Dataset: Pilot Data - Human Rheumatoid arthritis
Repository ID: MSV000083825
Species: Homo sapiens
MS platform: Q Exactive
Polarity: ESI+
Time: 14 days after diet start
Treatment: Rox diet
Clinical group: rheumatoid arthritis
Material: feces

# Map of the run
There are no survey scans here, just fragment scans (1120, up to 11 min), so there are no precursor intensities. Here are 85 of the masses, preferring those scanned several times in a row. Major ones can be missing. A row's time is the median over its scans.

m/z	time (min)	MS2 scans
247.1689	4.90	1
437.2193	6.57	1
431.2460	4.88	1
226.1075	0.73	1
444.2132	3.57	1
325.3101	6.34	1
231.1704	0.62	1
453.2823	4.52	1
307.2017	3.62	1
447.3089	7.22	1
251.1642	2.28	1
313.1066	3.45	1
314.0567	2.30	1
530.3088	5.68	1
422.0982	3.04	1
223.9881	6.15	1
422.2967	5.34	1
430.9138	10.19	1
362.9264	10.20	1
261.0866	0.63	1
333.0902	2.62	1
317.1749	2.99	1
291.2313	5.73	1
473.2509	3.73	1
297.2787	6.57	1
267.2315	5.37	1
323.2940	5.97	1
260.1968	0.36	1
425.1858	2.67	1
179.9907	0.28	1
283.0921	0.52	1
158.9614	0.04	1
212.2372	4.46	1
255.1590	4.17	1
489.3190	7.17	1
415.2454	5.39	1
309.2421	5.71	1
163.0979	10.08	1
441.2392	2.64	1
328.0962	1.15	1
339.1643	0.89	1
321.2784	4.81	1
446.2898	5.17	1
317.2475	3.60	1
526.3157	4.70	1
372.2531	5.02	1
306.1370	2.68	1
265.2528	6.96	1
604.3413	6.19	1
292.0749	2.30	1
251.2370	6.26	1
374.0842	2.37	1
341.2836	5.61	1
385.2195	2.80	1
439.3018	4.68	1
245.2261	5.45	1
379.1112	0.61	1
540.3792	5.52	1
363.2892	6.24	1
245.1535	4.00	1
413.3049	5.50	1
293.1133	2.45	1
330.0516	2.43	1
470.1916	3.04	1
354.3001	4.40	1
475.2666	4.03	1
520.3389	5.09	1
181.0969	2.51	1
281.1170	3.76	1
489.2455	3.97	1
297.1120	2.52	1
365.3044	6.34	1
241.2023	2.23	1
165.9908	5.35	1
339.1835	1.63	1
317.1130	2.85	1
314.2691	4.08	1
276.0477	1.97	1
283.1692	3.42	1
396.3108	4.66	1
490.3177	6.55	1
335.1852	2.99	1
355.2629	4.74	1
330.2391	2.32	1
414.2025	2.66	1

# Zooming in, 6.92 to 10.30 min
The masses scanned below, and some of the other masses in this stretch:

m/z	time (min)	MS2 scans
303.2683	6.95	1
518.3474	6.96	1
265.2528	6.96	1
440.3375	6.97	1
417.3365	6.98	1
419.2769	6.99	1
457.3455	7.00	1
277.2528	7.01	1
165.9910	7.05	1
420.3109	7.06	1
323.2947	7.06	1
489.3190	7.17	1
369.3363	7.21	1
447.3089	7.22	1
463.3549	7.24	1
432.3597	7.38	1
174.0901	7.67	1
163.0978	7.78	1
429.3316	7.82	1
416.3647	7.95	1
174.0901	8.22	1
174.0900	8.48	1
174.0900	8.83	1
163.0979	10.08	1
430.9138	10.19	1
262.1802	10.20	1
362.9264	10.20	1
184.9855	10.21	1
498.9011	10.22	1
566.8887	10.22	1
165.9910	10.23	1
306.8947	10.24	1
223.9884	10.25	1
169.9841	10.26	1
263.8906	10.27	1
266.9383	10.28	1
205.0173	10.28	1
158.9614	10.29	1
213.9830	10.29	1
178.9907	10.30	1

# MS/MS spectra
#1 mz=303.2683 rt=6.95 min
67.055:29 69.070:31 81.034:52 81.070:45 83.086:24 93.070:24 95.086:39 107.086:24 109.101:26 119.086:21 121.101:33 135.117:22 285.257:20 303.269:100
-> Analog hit: FA 20:3 | [M+H-H2O]+ | delta +14.0157 | +CH2. That gives C21H35O+. Most simply one more CH2 (methylated form or homolog), position undetermined. The scaffold is a hypothesis.
Assigned peaks:
  67.055: C5H7+
  69.070: C5H9+
  81.070: C6H9+
  83.086: C6H11+
  93.070: C7H9+
  95.086: C7H11+
  107.086: C8H11+
  109.101: C8H13+
  119.086: C9H11+
  121.101: C9H13+
  135.117: C10H15+
  285.257: C21H33+ (H2O lost)
  303.269: C21H35O+ precursor

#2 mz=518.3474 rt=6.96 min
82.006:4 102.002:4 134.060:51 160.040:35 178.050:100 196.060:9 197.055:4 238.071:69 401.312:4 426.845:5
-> Candidate ion formulas, none certain: C30H48NO6+ 0.89. Assuming C30H48NO6+: fragments: 238.071 C11H12NO5+, 196.060 C9H10NO4+, 178.050 C9H8NO3+, 160.040 C9H6NO2+, 134.060 C8H8NO+. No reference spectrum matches.

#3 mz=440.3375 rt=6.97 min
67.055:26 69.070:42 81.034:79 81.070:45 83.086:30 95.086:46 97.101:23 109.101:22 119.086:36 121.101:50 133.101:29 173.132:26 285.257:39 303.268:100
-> Ion C25H46NO5+, likely [M+NH4]+ of C25H42O5; structure open. (p = 0.98). Likely class: Fatty Acyls.
Assigned peaks:
  67.055: C5H7+
  69.070: C5H9+
  81.034: C5H5O+
  81.070: C6H9+
  83.086: C6H11+
  95.086: C7H11+
  97.101: C7H13+
  109.101: C8H13+
  119.086: C9H11+
  121.101: C9H13+
  133.101: C10H13+
  173.132: C13H17+
  303.268: C21H35O+

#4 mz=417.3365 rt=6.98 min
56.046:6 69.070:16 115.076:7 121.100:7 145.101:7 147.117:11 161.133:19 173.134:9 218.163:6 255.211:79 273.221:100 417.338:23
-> Neutral formula C27H44O3 ([M+H]+); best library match Tigogenin, SMILES CC1CCC2(OC1)OC1CC3C4CCC5CC(O)CCC5(C)C4CCC3(C)C1C2C.
Assigned peaks:
  69.070: C5H9+
  115.076: C6H11O2+
  121.100: C9H13+
  145.101: C11H13+
  147.117: C11H15+
  161.133: C12H17+
  255.211: C19H27+
  273.221: C19H29O+
  417.338: C27H45O3+ precursor

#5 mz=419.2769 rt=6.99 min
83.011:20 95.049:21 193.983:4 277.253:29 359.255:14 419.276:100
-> Ion C23H40NaO5+, likely [M+Na]+ of C23H40O5; structure open. (p = 0.94).
Assigned peaks:
  83.011: C2H4NaO2+
  95.049: C6H7O+
  277.253: C19H33O+
  359.255: C21H36NaO3+ (C2H4O2 lost)
  419.276: C23H40NaO5+ precursor

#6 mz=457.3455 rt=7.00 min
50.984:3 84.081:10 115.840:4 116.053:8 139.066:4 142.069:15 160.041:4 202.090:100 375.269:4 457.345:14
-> Candidate ion formulas, none certain: C25H49N2O3S+ 0.58. The first would be C25H48N2O3S as [M+H]+. Assuming C25H49N2O3S+: fragment formulas: 375.269 C19H39N2O3S+, 202.090 C9H16NO2S+, 142.069 C7H12NS+, 116.053 C5H10NS+, 84.081 C5H10N+. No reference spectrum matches.

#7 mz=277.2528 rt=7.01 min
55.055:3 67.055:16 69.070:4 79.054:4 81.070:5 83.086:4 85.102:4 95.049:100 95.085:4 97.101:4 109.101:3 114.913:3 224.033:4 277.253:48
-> Composition C19H33O+; not identified further. (p = 1.00).
Assigned peaks:
  67.055: C5H7+
  69.070: C5H9+
  81.070: C6H9+
  83.086: C6H11+
  95.049: C6H7O+
  97.101: C7H13+
  277.253: C19H33O+ precursor
Possible structures (probability):
  1-(furan-2-yl)pentadecan-1-ol, CCCCCCCCCCCCCCC(O)c1ccco1 as [M+H-H2O]+ (0.08)
  2-[(E)-pentadec-1-enyl]furan, CCCCCCCCCCCCCC=Cc1ccco1 as [M+H]+ (0.06)
  none of these (0.86)

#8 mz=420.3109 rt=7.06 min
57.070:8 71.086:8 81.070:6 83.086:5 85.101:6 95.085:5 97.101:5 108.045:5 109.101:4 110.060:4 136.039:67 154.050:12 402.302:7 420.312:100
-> [M+H]+ of C25H41NO4; probably 2-hydroxy-5-(octadecanoylamino)benzoic acid, CCCCCCCCCCCCCCCCCC(=O)Nc1ccc(O)c(C(=O)O)c1 or a near isomer. (p = 0.74).
Assigned peaks:
  57.070: C4H9+
  71.086: C5H11+
  81.070: C6H9+
  83.086: C6H11+
  85.101: C6H13+
  95.085: C7H11+
  97.101: C7H13+
  108.045: C6H6NO+
  109.101: C8H13+
  110.060: C6H8NO+
  136.039: C7H6NO2+
  154.050: C7H8NO3+
  420.312: C25H42NO4+ precursor

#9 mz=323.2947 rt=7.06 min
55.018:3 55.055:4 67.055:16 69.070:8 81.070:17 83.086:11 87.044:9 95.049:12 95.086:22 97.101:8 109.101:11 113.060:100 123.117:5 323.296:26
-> Best ion formula, uncertain: C21H39O2+. (p = 0.81).
Assigned peaks:
  55.055: C4H7+
  67.055: C5H7+
  69.070: C5H9+
  81.070: C6H9+
  83.086: C6H11+
  87.044: C4H7O2+
  95.049: C6H7O+
  95.086: C7H11+
  97.101: C7H13+
  109.101: C8H13+
  113.060: C6H9O2+
  123.117: C9H15+
  323.296: C21H39O2+ precursor

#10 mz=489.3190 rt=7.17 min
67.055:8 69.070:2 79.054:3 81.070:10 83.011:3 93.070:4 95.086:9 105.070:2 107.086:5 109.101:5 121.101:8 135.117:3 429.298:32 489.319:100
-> Ion C27H46NaO6+, likely [M+Na]+ of C27H46O6; structure open. (p = 0.96).
Assigned peaks:
  67.055: C5H7+
  69.070: C5H9+
  79.054: C6H7+
  81.070: C6H9+
  83.011: C2H4NaO2+
  93.070: C7H9+
  95.086: C7H11+
  105.070: C8H9+
  107.086: C8H11+
  109.101: C8H13+
  121.101: C9H13+
  135.117: C10H15+
  429.298: C25H42NaO4+ (C2H4O2 lost)
  489.319: C27H46NaO6+ precursor

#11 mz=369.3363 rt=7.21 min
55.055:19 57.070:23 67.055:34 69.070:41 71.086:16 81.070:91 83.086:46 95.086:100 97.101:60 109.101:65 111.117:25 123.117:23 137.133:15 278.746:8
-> Composition C23H45O3+; not identified further. (p = 1.00).
Assigned peaks:
  55.055: C4H7+
  57.070: C4H9+
  67.055: C5H7+
  69.070: C5H9+
  71.086: C5H11+
  81.070: C6H9+
  83.086: C6H11+
  95.086: C7H11+
  97.101: C7H13+
  109.101: C8H13+
  111.117: C8H15+
  123.117: C9H15+
  137.133: C10H17+

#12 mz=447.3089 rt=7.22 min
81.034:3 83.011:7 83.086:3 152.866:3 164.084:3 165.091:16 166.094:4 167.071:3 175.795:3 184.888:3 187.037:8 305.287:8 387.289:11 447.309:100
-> Low-mass fragments fit 165.091 C10H13O2+, 81.034 C5H5O+. No confident formula. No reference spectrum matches.

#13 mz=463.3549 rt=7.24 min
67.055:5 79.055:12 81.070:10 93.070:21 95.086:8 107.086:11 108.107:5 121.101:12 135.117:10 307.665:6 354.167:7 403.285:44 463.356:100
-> Low-mass fragments fit 135.117 C10H15+, 121.101 C9H13+, 107.086 C8H11+, 95.086 C7H11+, 93.070 C7H9+, 81.070 C6H9+, 79.055 C6H7+, 67.055 C5H7+. No confident formula. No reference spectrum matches.

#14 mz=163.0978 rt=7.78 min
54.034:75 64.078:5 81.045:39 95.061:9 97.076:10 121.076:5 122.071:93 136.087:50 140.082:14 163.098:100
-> Composition C8H11N4+; not identified further. (p = 1.00).
Assigned peaks:
  54.034: C3H4N+
  81.045: C4H5N2+ (C4H6N2 lost)
  95.061: C5H7N2+ (C3H4N2 lost)
  97.076: C5H9N2+ (C3H2N2 lost)
  121.076: C7H9N2+ (CH2N2 lost)
  122.071: C6H8N3+ (C2H3N lost)
  136.087: C7H10N3+ (HCN lost)
  163.098: C8H11N4+ precursor

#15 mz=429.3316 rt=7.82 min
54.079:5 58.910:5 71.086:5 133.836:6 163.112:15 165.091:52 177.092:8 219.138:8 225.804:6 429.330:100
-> Low-mass fragments fit 163.112 C11H15O+, 71.086 C5H11+. Candidate ion formulas, none certain: C23H45N2O5+ 0.35. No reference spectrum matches.

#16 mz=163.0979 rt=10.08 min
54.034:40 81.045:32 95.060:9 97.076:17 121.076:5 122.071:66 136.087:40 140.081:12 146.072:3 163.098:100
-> Composition C8H11N4+; not identified further. (p = 1.00).
Assigned peaks:
  54.034: C3H4N+
  81.045: C4H5N2+ (C4H6N2 lost)
  95.060: C5H7N2+ (C3H4N2 lost)
  97.076: C5H9N2+ (C3H2N2 lost)
  121.076: C7H9N2+ (CH2N2 lost)
  122.071: C6H8N3+ (C2H3N lost)
  136.087: C7H10N3+ (HCN lost)
  146.072: C8H8N3+ (NH3 lost)
  163.098: C8H11N4+ precursor

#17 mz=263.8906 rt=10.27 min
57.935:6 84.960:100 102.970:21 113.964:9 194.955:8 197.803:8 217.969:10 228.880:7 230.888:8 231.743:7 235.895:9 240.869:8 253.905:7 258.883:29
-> Likely inorganic or metal-containing ion. (p = 0.80)

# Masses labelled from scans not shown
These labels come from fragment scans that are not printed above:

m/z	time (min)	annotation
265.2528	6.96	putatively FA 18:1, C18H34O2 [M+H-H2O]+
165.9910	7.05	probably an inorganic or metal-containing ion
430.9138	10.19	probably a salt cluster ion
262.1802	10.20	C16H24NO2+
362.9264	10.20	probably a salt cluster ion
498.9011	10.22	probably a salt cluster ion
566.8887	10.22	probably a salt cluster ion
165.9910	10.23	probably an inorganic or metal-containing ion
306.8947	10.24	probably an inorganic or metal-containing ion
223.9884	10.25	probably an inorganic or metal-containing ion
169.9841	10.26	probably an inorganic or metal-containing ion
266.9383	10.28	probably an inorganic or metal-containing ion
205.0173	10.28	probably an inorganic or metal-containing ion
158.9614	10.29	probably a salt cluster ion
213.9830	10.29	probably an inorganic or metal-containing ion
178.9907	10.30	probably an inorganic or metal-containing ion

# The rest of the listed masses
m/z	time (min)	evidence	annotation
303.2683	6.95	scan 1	C21H35O+
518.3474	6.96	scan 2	no label
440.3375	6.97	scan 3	probably C25H42O5 [M+NH4]+
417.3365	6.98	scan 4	putatively Tigogenin, C27H44O3 [M+H]+
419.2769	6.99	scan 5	probably C23H40O5 [M+Na]+
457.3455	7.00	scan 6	no label
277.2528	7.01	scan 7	C19H33O+
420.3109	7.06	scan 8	likely 2-hydroxy-5-(octadecanoylamino)benzoic acid or an isomer, C25H41NO4 [M+H]+
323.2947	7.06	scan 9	tentatively C21H39O2+
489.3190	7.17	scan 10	probably C27H46O6 [M+Na]+
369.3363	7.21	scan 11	C23H45O3+
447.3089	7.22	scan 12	no label
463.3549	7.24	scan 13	no label
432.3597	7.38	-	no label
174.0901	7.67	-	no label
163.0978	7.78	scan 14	C8H11N4+
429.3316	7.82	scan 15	no label
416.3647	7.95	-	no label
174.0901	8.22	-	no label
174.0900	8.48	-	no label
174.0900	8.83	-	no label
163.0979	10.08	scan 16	C8H11N4+
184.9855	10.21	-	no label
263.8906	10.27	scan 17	probably an inorganic or metal-containing ion